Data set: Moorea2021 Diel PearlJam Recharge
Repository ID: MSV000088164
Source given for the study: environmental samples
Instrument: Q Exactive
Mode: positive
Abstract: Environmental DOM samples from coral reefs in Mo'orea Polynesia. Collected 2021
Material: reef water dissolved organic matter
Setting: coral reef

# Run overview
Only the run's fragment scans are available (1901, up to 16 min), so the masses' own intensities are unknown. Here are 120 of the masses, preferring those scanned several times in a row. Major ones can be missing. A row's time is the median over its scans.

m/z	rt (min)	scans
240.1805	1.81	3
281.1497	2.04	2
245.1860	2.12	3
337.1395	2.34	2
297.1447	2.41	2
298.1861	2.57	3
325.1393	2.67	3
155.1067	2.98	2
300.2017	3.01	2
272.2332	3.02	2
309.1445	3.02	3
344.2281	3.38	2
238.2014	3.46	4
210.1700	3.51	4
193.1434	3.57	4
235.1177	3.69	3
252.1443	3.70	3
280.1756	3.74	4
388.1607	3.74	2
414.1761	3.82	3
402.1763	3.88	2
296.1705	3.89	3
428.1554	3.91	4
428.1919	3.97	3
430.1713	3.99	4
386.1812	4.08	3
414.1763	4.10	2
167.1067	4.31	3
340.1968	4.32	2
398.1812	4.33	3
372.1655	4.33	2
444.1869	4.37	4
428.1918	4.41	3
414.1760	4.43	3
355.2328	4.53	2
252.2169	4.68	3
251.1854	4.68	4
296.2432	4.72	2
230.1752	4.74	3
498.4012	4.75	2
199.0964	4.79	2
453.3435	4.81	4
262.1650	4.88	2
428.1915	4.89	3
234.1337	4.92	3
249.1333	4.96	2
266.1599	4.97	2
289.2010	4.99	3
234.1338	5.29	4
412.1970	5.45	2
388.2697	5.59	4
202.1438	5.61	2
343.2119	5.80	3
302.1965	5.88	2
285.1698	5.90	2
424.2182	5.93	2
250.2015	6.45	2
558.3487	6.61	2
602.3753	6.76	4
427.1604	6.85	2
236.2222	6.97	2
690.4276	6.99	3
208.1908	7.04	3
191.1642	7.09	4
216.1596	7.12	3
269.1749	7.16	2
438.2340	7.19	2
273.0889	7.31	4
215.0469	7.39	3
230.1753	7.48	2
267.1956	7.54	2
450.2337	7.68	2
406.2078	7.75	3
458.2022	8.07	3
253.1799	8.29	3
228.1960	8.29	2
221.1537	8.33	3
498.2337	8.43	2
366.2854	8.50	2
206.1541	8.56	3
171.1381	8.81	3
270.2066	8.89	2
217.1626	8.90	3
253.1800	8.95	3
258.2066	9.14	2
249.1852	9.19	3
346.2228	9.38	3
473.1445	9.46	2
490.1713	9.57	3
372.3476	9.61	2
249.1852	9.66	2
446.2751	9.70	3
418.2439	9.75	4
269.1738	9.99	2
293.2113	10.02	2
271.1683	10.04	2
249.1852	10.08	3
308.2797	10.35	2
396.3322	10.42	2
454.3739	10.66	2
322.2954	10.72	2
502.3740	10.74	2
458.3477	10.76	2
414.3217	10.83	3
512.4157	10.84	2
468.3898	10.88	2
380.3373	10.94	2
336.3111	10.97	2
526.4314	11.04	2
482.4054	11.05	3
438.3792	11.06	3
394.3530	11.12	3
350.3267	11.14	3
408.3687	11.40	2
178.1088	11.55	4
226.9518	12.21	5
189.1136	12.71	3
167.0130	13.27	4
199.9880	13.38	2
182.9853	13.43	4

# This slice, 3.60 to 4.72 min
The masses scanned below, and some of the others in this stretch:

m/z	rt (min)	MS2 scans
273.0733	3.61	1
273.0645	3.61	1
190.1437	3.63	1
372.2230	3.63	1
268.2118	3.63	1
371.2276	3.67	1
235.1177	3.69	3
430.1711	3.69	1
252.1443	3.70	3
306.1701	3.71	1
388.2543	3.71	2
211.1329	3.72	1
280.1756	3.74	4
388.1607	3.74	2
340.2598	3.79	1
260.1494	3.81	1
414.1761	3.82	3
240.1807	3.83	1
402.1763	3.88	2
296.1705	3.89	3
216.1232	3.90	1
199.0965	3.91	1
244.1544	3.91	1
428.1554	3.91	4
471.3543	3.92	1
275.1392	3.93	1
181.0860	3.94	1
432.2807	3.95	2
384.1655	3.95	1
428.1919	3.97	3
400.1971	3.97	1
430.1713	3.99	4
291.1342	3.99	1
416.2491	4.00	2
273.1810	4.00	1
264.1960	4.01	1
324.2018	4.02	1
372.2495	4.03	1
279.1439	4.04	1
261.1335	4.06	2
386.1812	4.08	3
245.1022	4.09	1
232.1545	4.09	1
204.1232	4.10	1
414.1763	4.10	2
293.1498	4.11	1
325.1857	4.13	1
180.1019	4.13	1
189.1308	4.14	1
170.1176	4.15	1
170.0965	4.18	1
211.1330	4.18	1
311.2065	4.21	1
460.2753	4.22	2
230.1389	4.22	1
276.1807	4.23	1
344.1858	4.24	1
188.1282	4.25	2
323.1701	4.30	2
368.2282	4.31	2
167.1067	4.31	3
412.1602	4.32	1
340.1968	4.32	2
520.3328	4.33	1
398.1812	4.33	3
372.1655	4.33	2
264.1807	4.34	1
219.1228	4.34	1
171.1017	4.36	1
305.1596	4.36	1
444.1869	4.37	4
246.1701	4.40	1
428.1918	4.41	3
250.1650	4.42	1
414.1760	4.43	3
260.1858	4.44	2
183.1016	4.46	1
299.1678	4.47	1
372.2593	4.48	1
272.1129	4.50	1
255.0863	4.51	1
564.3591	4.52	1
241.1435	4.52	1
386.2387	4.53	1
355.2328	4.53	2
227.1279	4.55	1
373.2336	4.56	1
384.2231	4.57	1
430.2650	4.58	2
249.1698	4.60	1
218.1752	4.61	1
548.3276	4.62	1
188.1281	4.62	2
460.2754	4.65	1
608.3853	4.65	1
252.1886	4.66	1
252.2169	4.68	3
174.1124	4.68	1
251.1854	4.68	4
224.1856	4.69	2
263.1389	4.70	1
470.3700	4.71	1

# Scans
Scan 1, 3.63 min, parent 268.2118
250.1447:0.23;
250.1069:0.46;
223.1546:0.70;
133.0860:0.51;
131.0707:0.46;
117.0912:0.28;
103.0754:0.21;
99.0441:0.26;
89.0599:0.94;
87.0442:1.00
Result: C12H30NO5+; most likely C12H26O5 as [M+NH4]+. No structure assigned.
Peaks:
87.0442 C4H7O2+
89.0599 C4H9O2+
99.0441 C5H7O2+
103.0754 C5H11O2+
117.0912 C6H13O2+
131.0707 C6H11O3+
133.0860 C6H13O3+
223.1546 C10H23O5+ (loss of C2H7N)

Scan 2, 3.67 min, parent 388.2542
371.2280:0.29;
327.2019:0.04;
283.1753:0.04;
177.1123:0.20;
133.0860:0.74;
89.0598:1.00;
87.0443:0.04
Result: [M+NH4]+ of C16H34O9: Octaethylene glycol, OCCOCCOCCOCCOCCOCCOCCOCCO.
Peaks:
89.0598 C4H9O2+
133.0860 C6H13O3+
177.1123 C8H17O4+
371.2280 C16H35O9+ (loss of NH3)
Candidates for C16H34O9 [M+NH4]+, with the chance of each:
Octaethylene glycol, OCCOCCOCCOCCOCCOCCOCCOCCO: 0.91
something else: 0.09

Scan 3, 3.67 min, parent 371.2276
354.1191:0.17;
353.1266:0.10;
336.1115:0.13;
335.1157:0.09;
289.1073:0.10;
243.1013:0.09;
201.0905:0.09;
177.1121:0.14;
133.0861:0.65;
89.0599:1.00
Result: Comes out with scan 2, and the two masses fit one molecule, C16H34O9, as [M+NH4]+ there and [M+H]+ here. [M+H]+ of C16H34O9; best candidate, uncertain: Octaethylene glycol, OCCOCCOCCOCCOCCOCCOCCOCCO.
Peaks:
89.0599 C4H9O2+
133.0861 C6H13O3+
177.1121 C8H17O4+
201.0905 C13H13O2+
Candidates for C16H34O9 [M+H]+, with the chance of each:
Octaethylene glycol, OCCOCCOCCOCCOCCOCCOCCOCCO: 0.63
something else: 0.37

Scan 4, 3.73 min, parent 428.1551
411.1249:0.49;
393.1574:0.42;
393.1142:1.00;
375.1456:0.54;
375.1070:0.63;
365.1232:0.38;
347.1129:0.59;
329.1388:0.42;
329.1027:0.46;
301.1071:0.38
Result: C19H26NO10+; most likely C19H22O10 as [M+NH4]+. No structure assigned.
Peaks:
301.1071 C17H17O5+
329.1027 C18H17O6+
347.1129 C18H19O7+
365.1232 C18H21O8+ (loss of CH5NO2)
375.1070 C19H19O8+ (loss of 2 H2O + NH3)

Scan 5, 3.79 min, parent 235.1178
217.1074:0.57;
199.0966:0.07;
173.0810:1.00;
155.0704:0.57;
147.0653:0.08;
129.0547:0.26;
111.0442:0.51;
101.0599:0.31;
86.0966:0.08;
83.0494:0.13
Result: [M+H]+ of C10H18O6; best candidate, uncertain: 6-[2-(2-hydroxyethoxy)ethoxy]-6-oxohexanoic acid, O=C(O)CCCCC(=O)OCCOCCO.
Peaks:
83.0494 C5H7O+
101.0599 C5H9O2+
111.0442 C6H7O2+
129.0547 C6H9O3+
147.0653 C6H11O4+ (loss of C4H8O2)
155.0704 C8H11O3+
173.0810 C8H13O4+ (loss of C2H6O2)
199.0966 C10H15O4+ (loss of 2 H2O)
217.1074 C10H17O5+ (loss of H2O)
Candidates for C10H18O6 [M+H]+, with the chance of each:
6-[2-(2-hydroxyethoxy)ethoxy]-6-oxohexanoic acid, O=C(O)CCCCC(=O)OCCOCCO: 0.53
bis(2-hydroxyethyl) hexanedioate, O=C(CCCCC(=O)OCCO)OCCO: 0.18
something else: 0.29

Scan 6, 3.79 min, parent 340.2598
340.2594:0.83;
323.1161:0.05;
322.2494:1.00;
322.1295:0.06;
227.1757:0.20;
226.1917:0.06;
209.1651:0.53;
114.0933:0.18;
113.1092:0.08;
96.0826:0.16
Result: [M+H]+ of C18H33N3O3, probably O=C1CCCCCNC(=O)CCCCCNC(=O)CCCCCN1. This scan alone may not settle the call.
Peaks:
209.1651 C12H21N2O+
226.1917 C12H24N3O+
227.1757 C12H23N2O2+
322.2494 C18H32N3O2+ (loss of H2O)
340.2594 C18H34N3O3+ precursor
Candidates for C18H33N3O3 [M+H]+, with the chance of each:
O=C1CCCCCNC(=O)CCCCCNC(=O)CCCCCN1: 0.71
something else: 0.29

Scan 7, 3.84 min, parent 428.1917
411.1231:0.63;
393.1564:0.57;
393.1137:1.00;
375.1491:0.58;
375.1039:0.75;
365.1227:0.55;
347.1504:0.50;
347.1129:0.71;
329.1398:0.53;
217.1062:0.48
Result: C20H30NO9+; most likely C20H26O9 as [M+NH4]+. No structure assigned.
Peaks:
329.1398 C19H21O5+
347.1129 C18H19O7+
347.1504 C19H23O6+
365.1227 C18H21O8+
393.1564 C20H25O8+ (loss of H2O + NH3)

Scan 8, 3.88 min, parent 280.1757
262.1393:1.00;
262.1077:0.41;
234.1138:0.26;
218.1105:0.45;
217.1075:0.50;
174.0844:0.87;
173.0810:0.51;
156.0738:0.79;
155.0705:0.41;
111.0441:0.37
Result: Composition C12H26NO6+; not identified further. This scan alone may not settle the call.

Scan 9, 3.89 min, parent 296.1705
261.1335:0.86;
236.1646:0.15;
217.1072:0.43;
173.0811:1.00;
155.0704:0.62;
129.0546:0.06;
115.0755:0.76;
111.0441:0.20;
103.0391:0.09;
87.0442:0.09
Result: Composition C12H26NO7+; not identified further.
Peaks:
87.0442 C4H7O2+
103.0391 C4H7O3+
111.0441 C6H7O2+
115.0755 C6H11O2+
129.0546 C6H9O3+
155.0704 C8H11O3+
217.1072 C10H17O5+
261.1335 C12H21O6+ (loss of H2O + NH3)

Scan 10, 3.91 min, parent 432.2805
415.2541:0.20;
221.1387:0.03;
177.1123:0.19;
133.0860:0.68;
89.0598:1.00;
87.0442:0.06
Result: [M+NH4]+ of C18H38O10, probably Nonaethylene glycol, OCCOCCOCCOCCOCCOCCOCCOCCOCCO. Likely class: Organooxygen compounds.
Peaks:
87.0442 C4H7O2+
89.0598 C4H9O2+
133.0860 C6H13O3+
177.1123 C8H17O4+
415.2541 C18H39O10+ (loss of NH3)
Candidates for C18H38O10 [M+NH4]+, with the chance of each:
Nonaethylene glycol, OCCOCCOCCOCCOCCOCCOCCOCCOCCO: 0.88
something else: 0.12

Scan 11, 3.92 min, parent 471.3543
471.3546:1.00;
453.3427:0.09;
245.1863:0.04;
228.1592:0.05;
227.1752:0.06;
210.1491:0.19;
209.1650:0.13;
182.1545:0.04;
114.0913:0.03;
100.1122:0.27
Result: Tentatively NCCCCCCNC(=O)CCCCC(=O)NCCCCCCNC(=O)CCCCC(=O)O or a related isomer (C24H46N4O5, [M+H]+).
Peaks:
100.1122 C6H14N+
114.0913 C6H12NO+
182.1545 C11H20NO+
209.1650 C12H21N2O+
210.1491 C12H20NO2+
227.1752 C12H23N2O2+
228.1592 C12H22NO3+
245.1863 C12H25N2O3+
453.3427 C24H45N4O4+ (loss of H2O)
471.3546 C24H47N4O5+ precursor
Candidates for C24H46N4O5 [M+H]+, with the chance of each:
NCCCCCCNC(=O)CCCCC(=O)NCCCCCCNC(=O)CCCCC(=O)O: 0.40
something else: 0.60

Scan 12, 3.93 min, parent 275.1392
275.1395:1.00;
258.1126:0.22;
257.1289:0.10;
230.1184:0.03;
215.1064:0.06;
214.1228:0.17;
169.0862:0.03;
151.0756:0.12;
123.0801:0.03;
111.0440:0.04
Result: Composition C15H19N2O3+; not identified further.
Peaks:
111.0440 C6H7O2+
123.0801 C8H11O+
151.0756 C9H11O2+
169.0862 C9H13O3+
214.1228 C14H16NO+ (loss of CH3NO2)
215.1064 C14H15O2+ (loss of CH4N2O)
230.1184 C14H16NO2+ (loss of CH3NO)
257.1289 C15H17N2O2+ (loss of H2O)
258.1126 C15H16NO3+ (loss of NH3)
275.1395 C15H19N2O3+ precursor

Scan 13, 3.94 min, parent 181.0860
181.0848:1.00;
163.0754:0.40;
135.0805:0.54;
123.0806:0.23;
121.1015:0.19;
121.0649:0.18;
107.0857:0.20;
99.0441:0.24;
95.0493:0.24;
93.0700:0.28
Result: Composition C10H13O3+; not identified further. May be an in-source fragment.
Peaks:
93.0700 C7H9+ (loss of C3H4O3)
95.0493 C6H7O+ (loss of C4H6O2)
99.0441 C5H7O2+ (loss of C5H6O)
107.0857 C8H11+ (loss of C2H2O3)
121.0649 C8H9O+ (loss of C2H4O2)
123.0806 C8H11O+ (loss of C2H2O2)
135.0805 C9H11O+ (loss of CH2O2)
163.0754 C10H11O2+ (loss of H2O)
181.0848 C10H13O3+ precursor

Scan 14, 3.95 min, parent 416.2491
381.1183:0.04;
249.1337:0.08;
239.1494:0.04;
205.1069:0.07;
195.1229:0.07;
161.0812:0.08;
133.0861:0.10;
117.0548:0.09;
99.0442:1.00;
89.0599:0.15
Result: C17H38NO10+; most likely C17H34O10 as [M+NH4]+. No structure assigned.
Peaks:
89.0599 C4H9O2+
99.0442 C5H7O2+
117.0548 C5H9O3+
133.0861 C6H13O3+
161.0812 C7H13O4+
195.1229 C8H19O5+
205.1069 C9H17O5+
239.1494 C10H23O6+

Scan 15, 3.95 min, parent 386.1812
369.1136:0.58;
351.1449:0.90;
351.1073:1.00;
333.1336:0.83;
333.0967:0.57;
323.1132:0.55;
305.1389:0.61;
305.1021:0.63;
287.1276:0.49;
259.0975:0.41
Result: C18H28NO8+; most likely C18H24O8 as [M+NH4]+. No structure assigned.
Peaks:
259.0975 C15H15O4+
287.1276 C17H19O4+
305.1021 C16H17O6+
305.1389 C17H21O5+
323.1132 C16H19O7+
333.1336 C18H21O6+ (loss of 2 H2O + NH3)
351.1449 C18H23O7+ (loss of H2O + NH3)

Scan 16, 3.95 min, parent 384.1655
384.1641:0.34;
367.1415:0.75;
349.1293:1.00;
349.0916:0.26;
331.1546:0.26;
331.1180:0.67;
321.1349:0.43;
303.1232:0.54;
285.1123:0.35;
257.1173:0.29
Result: C18H26NO8+; most likely C18H22O8 as [M+NH4]+. No structure assigned.
Peaks:
257.1173 C16H17O3+
285.1123 C17H17O4+
303.1232 C17H19O5+
321.1349 C17H21O6+ (loss of CH5NO2)
331.1180 C18H19O6+ (loss of 2 H2O + NH3)
349.1293 C18H21O7+ (loss of H2O + NH3)
384.1641 C18H26NO8+ precursor

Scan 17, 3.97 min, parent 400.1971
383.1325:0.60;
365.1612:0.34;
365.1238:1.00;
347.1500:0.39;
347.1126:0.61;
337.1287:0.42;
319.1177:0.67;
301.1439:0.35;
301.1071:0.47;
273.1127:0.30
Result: C19H30NO8+; most likely C19H26O8 as [M+NH4]+. No structure assigned.
Peaks:
273.1127 C16H17O4+
301.1071 C17H17O5+
301.1439 C18H21O4+
319.1177 C17H19O6+
337.1287 C17H21O7+
347.1500 C19H23O6+ (loss of 2 H2O + NH3)
365.1612 C19H25O7+ (loss of H2O + NH3)

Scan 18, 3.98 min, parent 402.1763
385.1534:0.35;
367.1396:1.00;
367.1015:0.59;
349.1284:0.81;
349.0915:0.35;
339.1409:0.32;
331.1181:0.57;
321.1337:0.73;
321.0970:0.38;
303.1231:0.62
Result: C18H28NO9+; most likely C18H24O9 as [M+NH4]+. No structure assigned.
Peaks:
303.1231 C17H19O5+
321.0970 C16H17O7+
321.1337 C17H21O6+
331.1181 C18H19O6+
349.1284 C18H21O7+ (loss of 2 H2O + NH3)
367.1396 C18H23O8+ (loss of H2O + NH3)

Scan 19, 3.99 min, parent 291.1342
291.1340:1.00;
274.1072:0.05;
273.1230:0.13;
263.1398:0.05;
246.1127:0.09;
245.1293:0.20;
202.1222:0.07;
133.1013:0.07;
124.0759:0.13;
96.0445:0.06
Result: Composition C15H19N2O4+; not identified further.
Peaks:
96.0445 C5H6NO+
124.0759 C7H10NO+
133.1013 C10H13+
202.1222 C13H16NO+ (loss of C2H3NO3)
245.1293 C14H17N2O2+ (loss of CH2O2)
246.1127 C14H16NO3+ (loss of CH3NO)
263.1398 C14H19N2O3+ (loss of CO)
273.1230 C15H17N2O3+ (loss of H2O)
274.1072 C15H16NO4+ (loss of NH3)
291.1340 C15H19N2O4+ precursor

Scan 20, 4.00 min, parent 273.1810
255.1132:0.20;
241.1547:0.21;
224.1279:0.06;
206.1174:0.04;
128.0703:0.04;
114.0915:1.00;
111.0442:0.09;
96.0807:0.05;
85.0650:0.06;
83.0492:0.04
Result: C13H25N2O4+; most likely C13H24N2O4 as [M+H]+. No structure assigned.
Peaks:
85.0650 C5H9O+
96.0807 C6H10N+
111.0442 C6H7O2+
114.0915 C6H12NO+
224.1279 C12H18NO3+
241.1547 C12H21N2O3+ (loss of CH4O)
Candidates for C13H24N2O4 [M+H]+, with the chance of each:
NC(=O)CCCCCNC(=O)CCCCCC(=O)O (in silico): 0.07
COC(=O)CCCCC(=O)NCCCCCC(N)=O (in silico): 0.05
something else: 0.88

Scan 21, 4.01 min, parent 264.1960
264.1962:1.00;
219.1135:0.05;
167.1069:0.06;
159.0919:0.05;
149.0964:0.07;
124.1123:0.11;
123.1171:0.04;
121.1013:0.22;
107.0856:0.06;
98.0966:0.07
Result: Composition C16H26NO2+; not identified further.
Peaks:
98.0966 C6H12N+
107.0856 C8H11+
121.1013 C9H13+
123.1171 C9H15+
124.1123 C8H14N+
149.0964 C10H13O+
167.1069 C10H15O2+ (loss of C6H11N)
264.1962 C16H26NO2+ precursor

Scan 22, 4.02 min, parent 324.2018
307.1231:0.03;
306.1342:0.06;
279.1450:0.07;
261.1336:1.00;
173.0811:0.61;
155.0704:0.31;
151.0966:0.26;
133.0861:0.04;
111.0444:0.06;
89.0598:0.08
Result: C14H30NO7+; most likely C14H26O7 as [M+NH4]+. No structure assigned.
Peaks:
89.0598 C4H9O2+
111.0444 C6H7O2+
151.0966 C6H15O4+
155.0704 C8H11O3+
173.0811 C8H13O4+
261.1336 C12H21O6+
279.1450 C12H23O7+ (loss of C2H7N)
Candidates for C14H26O7 [M+NH4]+, with the chance of each:
6-[2-[2-(2-ethoxyethoxy)ethoxy]ethoxy]-6-oxohexanoic acid, CCOCCOCCOCCOC(=O)CCCCC(=O)O: 0.14
CCOC(=O)CCCCC(=O)OCCOCCOCCO (in silico): 0.05
something else: 0.81

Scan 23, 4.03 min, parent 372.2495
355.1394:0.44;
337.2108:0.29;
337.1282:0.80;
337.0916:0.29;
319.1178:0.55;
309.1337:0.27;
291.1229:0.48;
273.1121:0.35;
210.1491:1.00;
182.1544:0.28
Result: Composition C18H34N3O5+; not identified further. This scan alone may not settle the call. Some main peaks are unassigned, so the spectrum may be mixed.

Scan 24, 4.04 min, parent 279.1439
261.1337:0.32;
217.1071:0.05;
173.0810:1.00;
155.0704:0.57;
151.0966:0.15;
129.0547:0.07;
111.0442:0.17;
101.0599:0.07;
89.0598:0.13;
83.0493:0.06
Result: Tentatively O=C(CCCCC(=O)OCCOCCO)OCCO or a related isomer (C12H22O7, [M+H]+).
Peaks:
83.0493 C5H7O+
89.0598 C4H9O2+
101.0599 C5H9O2+
111.0442 C6H7O2+
129.0547 C6H9O3+
151.0966 C6H15O4+
173.0810 C8H13O4+
217.1071 C10H17O5+ (loss of C2H6O2)
261.1337 C12H21O6+ (loss of H2O)
Candidates for C12H22O7 [M+H]+, with the chance of each:
O=C(CCCCC(=O)OCCOCCO)OCCO: 0.27
6-[2-[2-(2-hydroxyethoxy)ethoxy]ethoxy]-6-oxohexanoic acid, O=C(O)CCCCC(=O)OCCOCCOCCO: 0.03
something else: 0.70

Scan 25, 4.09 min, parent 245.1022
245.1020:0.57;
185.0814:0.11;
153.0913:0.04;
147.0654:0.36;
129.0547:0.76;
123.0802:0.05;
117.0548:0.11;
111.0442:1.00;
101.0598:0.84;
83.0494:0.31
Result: C11H17O6+; most likely C11H16O6 as [M+H]+. No structure assigned.
Peaks:
83.0494 C5H7O+
101.0598 C5H9O2+
111.0442 C6H7O2+
117.0548 C5H9O3+
123.0802 C8H11O+
129.0547 C6H9O3+
147.0654 C6H11O4+ (loss of C5H6O2)
153.0913 C9H13O2+ (loss of C2H4O4)
185.0814 C9H13O4+ (loss of C2H4O2)
245.1020 C11H17O6+ precursor

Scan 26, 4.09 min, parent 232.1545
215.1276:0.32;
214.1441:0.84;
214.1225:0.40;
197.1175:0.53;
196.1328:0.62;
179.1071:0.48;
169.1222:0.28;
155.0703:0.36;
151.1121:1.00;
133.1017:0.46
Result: Composition C11H22NO4+; not identified further.
Peaks:
133.1017 C10H13+
151.1121 C10H15O+
155.0703 C8H11O3+
169.1222 C10H17O2+ (loss of CH5NO2)
179.1071 C11H15O2+ (loss of 2 H2O + NH3)
196.1328 C11H18NO2+ (loss of 2 H2O)
197.1175 C11H17O3+ (loss of H2O + NH3)
214.1441 C11H20NO3+ (loss of H2O)
215.1276 C11H19O4+ (loss of NH3)

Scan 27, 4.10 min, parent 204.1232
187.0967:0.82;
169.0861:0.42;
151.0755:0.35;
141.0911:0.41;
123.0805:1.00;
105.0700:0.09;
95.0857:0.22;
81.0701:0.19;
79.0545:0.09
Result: Composition C9H18NO4+; not identified further.
Peaks:
79.0545 C6H7+
81.0701 C6H9+
95.0857 C7H11+
105.0700 C8H9+
123.0805 C8H11O+
141.0911 C8H13O2+ (loss of CH5NO2)
151.0755 C9H11O2+ (loss of 2 H2O + NH3)
169.0861 C9H13O3+ (loss of H2O + NH3)
187.0967 C9H15O4+ (loss of NH3)

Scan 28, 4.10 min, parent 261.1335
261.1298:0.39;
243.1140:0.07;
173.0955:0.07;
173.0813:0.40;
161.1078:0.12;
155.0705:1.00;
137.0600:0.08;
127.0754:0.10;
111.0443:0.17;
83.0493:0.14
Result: Comes out with scan 24, and the two masses fit one molecule, C12H22O7, as [M+H]+ there and [M+H-H2O]+ here. The ion is then C12H21O6+.
Peaks:
83.0493 C5H7O+
111.0443 C6H7O2+
127.0754 C7H11O2+
137.0600 C8H9O2+
155.0705 C8H11O3+
173.0813 C8H13O4+ (loss of C4H8O2)

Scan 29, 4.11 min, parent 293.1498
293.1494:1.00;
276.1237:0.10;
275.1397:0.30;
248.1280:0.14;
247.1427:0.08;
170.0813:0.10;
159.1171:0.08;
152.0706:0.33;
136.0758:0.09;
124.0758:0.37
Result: C15H21N2O4+; most likely C15H20N2O4 as [M+H]+. No structure assigned.
Peaks:
124.0758 C7H10NO+
136.0758 C8H10NO+
152.0706 C8H10NO2+
159.1171 C12H15+
170.0813 C8H12NO3+
248.1280 C14H18NO3+ (loss of CH3NO)
275.1397 C15H19N2O3+ (loss of H2O)
276.1237 C15H18NO4+ (loss of NH3)
293.1494 C15H21N2O4+ precursor

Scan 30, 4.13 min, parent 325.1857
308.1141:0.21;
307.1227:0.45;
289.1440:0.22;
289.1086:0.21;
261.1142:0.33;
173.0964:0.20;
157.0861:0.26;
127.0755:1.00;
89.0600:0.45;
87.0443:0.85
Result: Tentative composition C14H29O8+.
Peaks:
87.0443 C4H7O2+
89.0600 C4H9O2+
127.0755 C7H11O2+
157.0861 C8H13O3+
173.0964 C12H13O+

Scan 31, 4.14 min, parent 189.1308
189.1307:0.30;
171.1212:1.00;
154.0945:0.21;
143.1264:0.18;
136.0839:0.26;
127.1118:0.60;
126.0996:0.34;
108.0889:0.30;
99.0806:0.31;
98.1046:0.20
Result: Composition C9H18NO3+; not identified further. The selected precursor is its M+1 isotope peak.

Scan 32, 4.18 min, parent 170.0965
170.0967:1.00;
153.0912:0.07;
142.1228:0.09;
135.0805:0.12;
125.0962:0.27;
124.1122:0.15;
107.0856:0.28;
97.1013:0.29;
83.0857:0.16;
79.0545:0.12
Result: No confident match or formula.

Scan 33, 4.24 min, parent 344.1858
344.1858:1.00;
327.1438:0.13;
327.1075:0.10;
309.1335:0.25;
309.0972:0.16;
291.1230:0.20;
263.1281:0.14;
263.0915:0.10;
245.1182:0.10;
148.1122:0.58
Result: Tentative composition C20H26NO4+.

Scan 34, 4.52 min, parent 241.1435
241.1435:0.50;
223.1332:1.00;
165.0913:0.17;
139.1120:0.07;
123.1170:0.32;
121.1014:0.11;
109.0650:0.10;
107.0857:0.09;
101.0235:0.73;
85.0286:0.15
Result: C13H21O4+; most likely C13H20O4 as [M+H]+. No structure assigned.
Peaks:
85.0286 C4H5O2+
101.0235 C4H5O3+
107.0857 C8H11+
109.0650 C7H9O+
121.1014 C9H13+
123.1170 C9H15+
139.1120 C9H15O+
165.0913 C10H13O2+ (loss of C3H8O2)
223.1332 C13H19O3+ (loss of H2O)
241.1435 C13H21O4+ precursor

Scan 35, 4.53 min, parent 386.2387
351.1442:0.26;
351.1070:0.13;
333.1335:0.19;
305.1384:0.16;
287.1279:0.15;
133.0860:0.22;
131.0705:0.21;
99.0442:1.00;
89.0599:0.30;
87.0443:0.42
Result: C16H36NO9+; most likely C16H32O9 as [M+NH4]+. No structure assigned.
Peaks:
87.0443 C4H7O2+
89.0599 C4H9O2+
99.0442 C5H7O2+
131.0705 C6H11O3+
133.0860 C6H13O3+

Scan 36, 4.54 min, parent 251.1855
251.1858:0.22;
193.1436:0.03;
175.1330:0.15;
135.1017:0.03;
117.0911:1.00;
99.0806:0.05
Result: C12H27O5+; most likely C12H26O5 as [M+H]+. No structure assigned. Likely class: Organooxygen compounds.
Peaks:
99.0806 C6H11O+
117.0911 C6H13O2+
175.1330 C9H19O3+ (loss of C3H8O2)
251.1858 C12H27O5+ precursor
Candidates for C12H26O5 [M+H]+, with the chance of each:
CC(O)COCC(C)OC(C)COCC(C)O: 0.29
Tetrapropylene glycol, CC(O)COC(C)COC(C)COC(C)CO: 0.18
CC(O)COC(C)COCC(C)OCC(C)O: 0.17
1-[2-[2-(2-hydroxypropoxy)propoxy]propoxy]propan-2-ol, CC(O)COCC(C)OCC(C)OCC(C)O: 0.09
3-[3-[3-(3-hydroxypropoxy)propoxy]propoxy]propan-1-ol, OCCCOCCCOCCCOCCCO: 0.09
something else: 0.18

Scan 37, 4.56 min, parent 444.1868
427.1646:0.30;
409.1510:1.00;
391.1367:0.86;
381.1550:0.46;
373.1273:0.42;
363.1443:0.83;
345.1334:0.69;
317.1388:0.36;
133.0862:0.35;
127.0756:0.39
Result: C20H30NO10+; most likely C20H26O10 as [M+NH4]+. No structure assigned.
Peaks:
127.0756 C7H11O2+
133.0862 C6H13O3+
317.1388 C18H21O5+
345.1334 C19H21O6+
363.1443 C19H23O7+
373.1273 C20H21O7+
381.1550 C19H25O8+ (loss of CH5NO2)
409.1510 C20H25O9+ (loss of H2O + NH3)

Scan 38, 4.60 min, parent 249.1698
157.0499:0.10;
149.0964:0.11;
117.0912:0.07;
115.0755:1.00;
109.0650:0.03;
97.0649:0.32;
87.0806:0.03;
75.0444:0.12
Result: C12H25O5+; most likely C12H24O5 as [M+H]+. No structure assigned.
Peaks:
75.0444 C3H7O2+
97.0649 C6H9O+
115.0755 C6H11O2+
117.0912 C6H13O2+
149.0964 C10H13O+

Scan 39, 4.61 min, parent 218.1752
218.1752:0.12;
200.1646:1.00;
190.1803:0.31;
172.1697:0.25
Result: C11H24NO3+; most likely C11H23NO3 as [M+H]+. No structure assigned.
Peaks:
172.1697 C10H22NO+ (loss of CH2O2)
190.1803 C10H24NO2+ (loss of CO)
200.1646 C11H22NO2+ (loss of H2O)
218.1752 C11H24NO3+ precursor
Candidates for C11H23NO3 [M+H]+, with the chance of each:
CCCCCCCC(O)C(CO)NC=O (in silico): 0.22
something else: 0.78

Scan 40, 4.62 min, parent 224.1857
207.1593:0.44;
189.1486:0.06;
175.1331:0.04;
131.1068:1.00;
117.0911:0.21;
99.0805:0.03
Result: C10H26NO4+; most likely C10H22O4 as [M+NH4]+. No structure assigned.
Peaks:
117.0911 C6H13O2+
131.1068 C7H15O2+
175.1331 C9H19O3+
189.1486 C10H21O3+ (loss of H2O + NH3)
207.1593 C10H23O4+ (loss of NH3)
Candidates for C10H22O4 [M+NH4]+, with the chance of each:
COCC(C)OCC(C)OCC(C)O: 0.08
3-[3-(3-methoxypropoxy)propoxy]propan-1-ol, COCCCOCCCOCCCO: 0.07
1-[1-(2-methoxypropoxy)propan-2-yloxy]propan-2-ol, COC(C)COCC(C)OCC(C)O: 0.07
1-[2-(2-methoxypropoxy)propoxy]propan-2-ol, COC(C)COC(C)COCC(C)O: 0.03
something else: 0.75

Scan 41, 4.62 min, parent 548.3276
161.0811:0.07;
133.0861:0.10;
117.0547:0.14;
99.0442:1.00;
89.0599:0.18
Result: C23H50NO13+; most likely C23H46O13 as [M+NH4]+. No structure assigned.
Peaks:
89.0599 C4H9O2+
99.0442 C5H7O2+
117.0547 C5H9O3+
133.0861 C6H13O3+
161.0811 C7H13O4+
Candidates for C23H46O13 [M+NH4]+, with the chance of each:
O=C(O)CCOCCOCCOCCOCCOCCOCCOCCOCCOCCOCCO: 0.13
O=C(CCOCCOCCOCCOCCOCCOCCOCCOCCOCCO)OCCO (in silico): 0.08
something else: 0.79

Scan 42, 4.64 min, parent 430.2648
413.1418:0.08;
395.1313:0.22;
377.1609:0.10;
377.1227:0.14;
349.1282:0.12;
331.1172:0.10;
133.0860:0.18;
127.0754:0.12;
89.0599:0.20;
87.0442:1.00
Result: C18H40NO10+; most likely C18H36O10 as [M+NH4]+. No structure assigned.
Peaks:
87.0442 C4H7O2+
89.0599 C4H9O2+
127.0754 C7H11O2+
133.0860 C6H13O3+

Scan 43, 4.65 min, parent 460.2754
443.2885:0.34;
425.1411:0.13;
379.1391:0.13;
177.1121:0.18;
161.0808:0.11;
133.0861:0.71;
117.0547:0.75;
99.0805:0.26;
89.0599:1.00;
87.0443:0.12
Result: C19H42NO11+; most likely C19H38O11 as [M+NH4]+. No structure assigned.
Peaks:
87.0443 C4H7O2+
89.0599 C4H9O2+
99.0805 C6H11O+
117.0547 C5H9O3+
133.0861 C6H13O3+
161.0808 C7H13O4+
177.1121 C8H17O4+
Candidates for C19H38O11 [M+NH4]+, with the chance of each:
COC(=O)COCCOCCOCCOCCOCCOCCOCCOCCO: 0.22
O=C(O)CCOCCOCCOCCOCCOCCOCCOCCOCCO: 0.07
something else: 0.71

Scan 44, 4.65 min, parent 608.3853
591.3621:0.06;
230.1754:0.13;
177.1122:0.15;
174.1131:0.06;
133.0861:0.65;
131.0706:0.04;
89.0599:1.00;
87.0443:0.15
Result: Tentative: HO-PEG13-OH (C26H54O14, [M+NH4]+), OCCOCCOCCOCCOCCOCCOCCOCCOCCOCCOCCOCCOCCO, or a close isomer.
Peaks:
87.0443 C4H7O2+
89.0599 C4H9O2+
133.0861 C6H13O3+
177.1122 C8H17O4+

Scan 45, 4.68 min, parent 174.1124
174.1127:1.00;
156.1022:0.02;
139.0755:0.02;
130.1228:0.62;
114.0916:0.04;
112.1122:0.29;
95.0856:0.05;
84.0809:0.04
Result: Composition C8H16NO3+; not identified further. May be an in-source fragment.
Peaks:
84.0809 C5H10N+ (loss of C3H6O3)
95.0856 C7H11+ (loss of CH5NO3)
112.1122 C7H14N+ (loss of CH2O3)
114.0916 C6H12NO+ (loss of C2H4O2)
130.1228 C7H16NO+ (loss of CO2)
174.1127 C8H16NO3+ precursor

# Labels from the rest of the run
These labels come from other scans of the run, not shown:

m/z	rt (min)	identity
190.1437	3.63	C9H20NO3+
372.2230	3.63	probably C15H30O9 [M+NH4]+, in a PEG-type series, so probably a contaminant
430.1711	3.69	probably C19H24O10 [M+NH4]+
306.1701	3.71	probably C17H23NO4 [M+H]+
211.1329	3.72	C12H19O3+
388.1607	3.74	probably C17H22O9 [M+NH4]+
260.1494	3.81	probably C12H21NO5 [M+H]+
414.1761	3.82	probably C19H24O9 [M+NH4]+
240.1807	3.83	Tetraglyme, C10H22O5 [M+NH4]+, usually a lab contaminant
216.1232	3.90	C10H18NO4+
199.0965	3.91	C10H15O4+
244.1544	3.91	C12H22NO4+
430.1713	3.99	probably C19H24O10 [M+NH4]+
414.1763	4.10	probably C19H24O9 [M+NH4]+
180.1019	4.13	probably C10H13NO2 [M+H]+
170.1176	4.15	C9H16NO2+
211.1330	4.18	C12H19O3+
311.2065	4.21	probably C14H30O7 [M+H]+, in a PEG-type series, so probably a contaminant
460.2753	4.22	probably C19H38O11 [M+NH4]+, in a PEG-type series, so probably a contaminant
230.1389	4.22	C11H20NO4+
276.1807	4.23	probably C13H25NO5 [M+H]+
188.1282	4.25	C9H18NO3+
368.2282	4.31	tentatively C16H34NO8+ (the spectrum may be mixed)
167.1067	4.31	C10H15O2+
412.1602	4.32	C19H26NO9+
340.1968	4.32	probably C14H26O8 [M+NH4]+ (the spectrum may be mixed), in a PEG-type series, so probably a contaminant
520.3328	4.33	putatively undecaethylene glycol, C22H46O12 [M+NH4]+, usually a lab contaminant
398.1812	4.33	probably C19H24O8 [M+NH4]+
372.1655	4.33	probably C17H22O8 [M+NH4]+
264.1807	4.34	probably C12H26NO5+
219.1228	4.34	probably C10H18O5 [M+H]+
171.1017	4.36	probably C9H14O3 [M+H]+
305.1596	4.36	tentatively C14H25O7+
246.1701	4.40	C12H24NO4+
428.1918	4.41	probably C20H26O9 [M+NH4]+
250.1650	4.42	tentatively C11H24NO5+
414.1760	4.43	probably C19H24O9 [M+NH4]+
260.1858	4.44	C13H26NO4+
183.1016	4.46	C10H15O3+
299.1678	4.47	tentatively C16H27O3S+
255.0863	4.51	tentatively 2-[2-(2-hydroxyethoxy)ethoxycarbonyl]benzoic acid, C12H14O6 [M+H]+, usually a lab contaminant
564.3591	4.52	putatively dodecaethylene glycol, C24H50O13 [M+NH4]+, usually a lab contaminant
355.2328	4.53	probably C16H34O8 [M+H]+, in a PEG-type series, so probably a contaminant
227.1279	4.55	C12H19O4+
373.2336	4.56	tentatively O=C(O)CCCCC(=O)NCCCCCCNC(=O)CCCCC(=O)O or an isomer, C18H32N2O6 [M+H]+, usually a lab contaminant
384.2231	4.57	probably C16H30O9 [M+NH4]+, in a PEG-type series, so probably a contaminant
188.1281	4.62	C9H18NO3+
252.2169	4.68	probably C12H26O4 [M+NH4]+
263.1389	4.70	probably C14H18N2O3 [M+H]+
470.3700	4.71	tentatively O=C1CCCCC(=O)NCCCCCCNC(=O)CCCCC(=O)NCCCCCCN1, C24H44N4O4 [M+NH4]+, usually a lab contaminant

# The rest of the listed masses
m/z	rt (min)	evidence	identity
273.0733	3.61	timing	probably [M+K]+ of the molecule that gives 235.1177 (C10H18O6), usually a lab contaminant
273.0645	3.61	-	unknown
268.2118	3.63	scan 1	probably C12H26O5 [M+NH4]+
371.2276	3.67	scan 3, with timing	probably [M+H]+ of the molecule that gives 388.2543 (Octaethylene glycol), usually a lab contaminant
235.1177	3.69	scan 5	tentatively 6-[2-(2-hydroxyethoxy)ethoxy]-6-oxohexanoic acid, C10H18O6 [M+H]+, usually a lab contaminant
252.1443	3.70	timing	probably [M+NH4]+ of the molecule that gives 235.1177 (C10H18O6), usually a lab contaminant
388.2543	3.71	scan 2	Octaethylene glycol, C16H34O9 [M+NH4]+, usually a lab contaminant
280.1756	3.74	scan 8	probably C12H26NO6+
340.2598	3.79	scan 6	likely O=C1CCCCCNC(=O)CCCCCNC(=O)CCCCCN1, C18H33N3O3 [M+H]+, usually a lab contaminant
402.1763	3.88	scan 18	probably C18H24O9 [M+NH4]+
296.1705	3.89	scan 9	C12H26NO7+, in a PEG-type series, so probably a contaminant
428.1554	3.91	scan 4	probably C19H22O10 [M+NH4]+
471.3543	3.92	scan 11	tentatively NCCCCCCNC(=O)CCCCC(=O)NCCCCCCNC(=O)CCCCC(=O)O or an isomer, C24H46N4O5 [M+H]+, usually a lab contaminant
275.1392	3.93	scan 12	C15H19N2O3+
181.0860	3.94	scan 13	C10H13O3+
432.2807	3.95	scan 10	likely Nonaethylene glycol, C18H38O10 [M+NH4]+, usually a lab contaminant
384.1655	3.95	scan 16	probably C18H22O8 [M+NH4]+
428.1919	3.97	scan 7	probably C20H26O9 [M+NH4]+
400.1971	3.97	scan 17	probably C19H26O8 [M+NH4]+
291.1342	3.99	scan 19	C15H19N2O4+
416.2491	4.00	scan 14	probably C17H34O10 [M+NH4]+, in a PEG-type series, so probably a contaminant
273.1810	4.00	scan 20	probably C13H24N2O4 [M+H]+
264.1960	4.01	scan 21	C16H26NO2+
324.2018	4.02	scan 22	probably C14H26O7 [M+NH4]+
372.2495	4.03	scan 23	probably C18H34N3O5+ (the spectrum may be mixed)
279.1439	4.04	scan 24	tentatively O=C(CCCCC(=O)OCCOCCO)OCCO or an isomer, C12H22O7 [M+H]+, usually a lab contaminant
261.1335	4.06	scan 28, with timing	probably [M+H-H2O]+ of the molecule that gives 279.1439 (tentatively O=C(CCCCC(=O)OCCOCCO)OCCO or an isomer), usually a lab contaminant
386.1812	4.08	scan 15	probably C18H24O8 [M+NH4]+
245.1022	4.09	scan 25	probably C11H16O6 [M+H]+
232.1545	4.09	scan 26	C11H22NO4+
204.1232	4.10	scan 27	C9H18NO4+
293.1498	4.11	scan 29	probably C15H20N2O4 [M+H]+
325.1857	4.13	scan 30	tentatively C14H29O8+
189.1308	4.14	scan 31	perhaps an isotope peak of C9H18NO3+
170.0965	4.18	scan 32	unknown
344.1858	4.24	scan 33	tentatively C20H26NO4+
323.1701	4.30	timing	probably [M+H]+ of the molecule that gives 340.1968 (C14H26O8), in a PEG-type series, so probably a contaminant
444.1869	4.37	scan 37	probably C20H26O10 [M+NH4]+
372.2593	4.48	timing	probably [M+NH4]+ of the molecule that gives 355.2328 (C16H34O8), in a PEG-type series, so probably a contaminant
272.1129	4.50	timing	probably [M+NH4]+ of the molecule that gives 255.0863 (C12H14O6), usually a lab contaminant
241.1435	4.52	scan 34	probably C13H20O4 [M+H]+
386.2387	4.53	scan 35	probably C16H32O9 [M+NH4]+, in a PEG-type series, so probably a contaminant
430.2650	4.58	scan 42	probably C18H36O10 [M+NH4]+, in a PEG-type series, so probably a contaminant
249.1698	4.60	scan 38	probably C12H24O5 [M+H]+
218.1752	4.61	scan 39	probably C11H23NO3 [M+H]+
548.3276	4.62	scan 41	probably C23H46O13 [M+NH4]+, in a PEG-type series, so probably a contaminant
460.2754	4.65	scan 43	probably C19H38O11 [M+NH4]+, in a PEG-type series, so probably a contaminant
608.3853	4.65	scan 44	tentatively HO-PEG13-OH or an isomer, C26H54O14 [M+NH4]+, usually a lab contaminant
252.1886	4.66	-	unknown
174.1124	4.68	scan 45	C8H16NO3+
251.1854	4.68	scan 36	probably C12H26O5 [M+H]+
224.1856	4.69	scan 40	probably C10H22O4 [M+NH4]+

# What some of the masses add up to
- At 3.69 min, 3 masses probably come from one molecule, tentatively 6-[2-(2-hydroxyethoxy)ethoxy]-6-oxohexanoic acid (C10H18O6), usually a lab contaminant: 235.1177 [M+H]+, 252.1443 [M+NH4]+ and 273.0733 [M+K]+.
- At 3.71 min, 2 masses probably come from one molecule, Octaethylene glycol (C16H34O9), usually a lab contaminant: 388.2543 [M+NH4]+ and 371.2276 [M+H]+.
- At 4.04 min, 2 masses probably come from one molecule, tentatively O=C(CCCCC(=O)OCCOCCO)OCCO or an isomer (C12H22O7), usually a lab contaminant: 279.1439 [M+H]+ and 261.1335 [M+H-H2O]+.
- At 4.32 min, 2 masses probably come from one molecule, C14H26O8, in a PEG-type series, so probably a contaminant: 340.1968 [M+NH4]+ and 323.1701 [M+H]+.
- At 4.51 min, 2 masses probably come from one molecule, tentatively 2-[2-(2-hydroxyethoxy)ethoxycarbonyl]benzoic acid (C12H14O6), usually a lab contaminant: 255.0863 [M+H]+ and 272.1129 [M+NH4]+.
- At 4.53 min, 2 masses probably come from one molecule, C16H34O8, in a PEG-type series, so probably a contaminant: 355.2328 [M+H]+ and 372.2593 [M+NH4]+.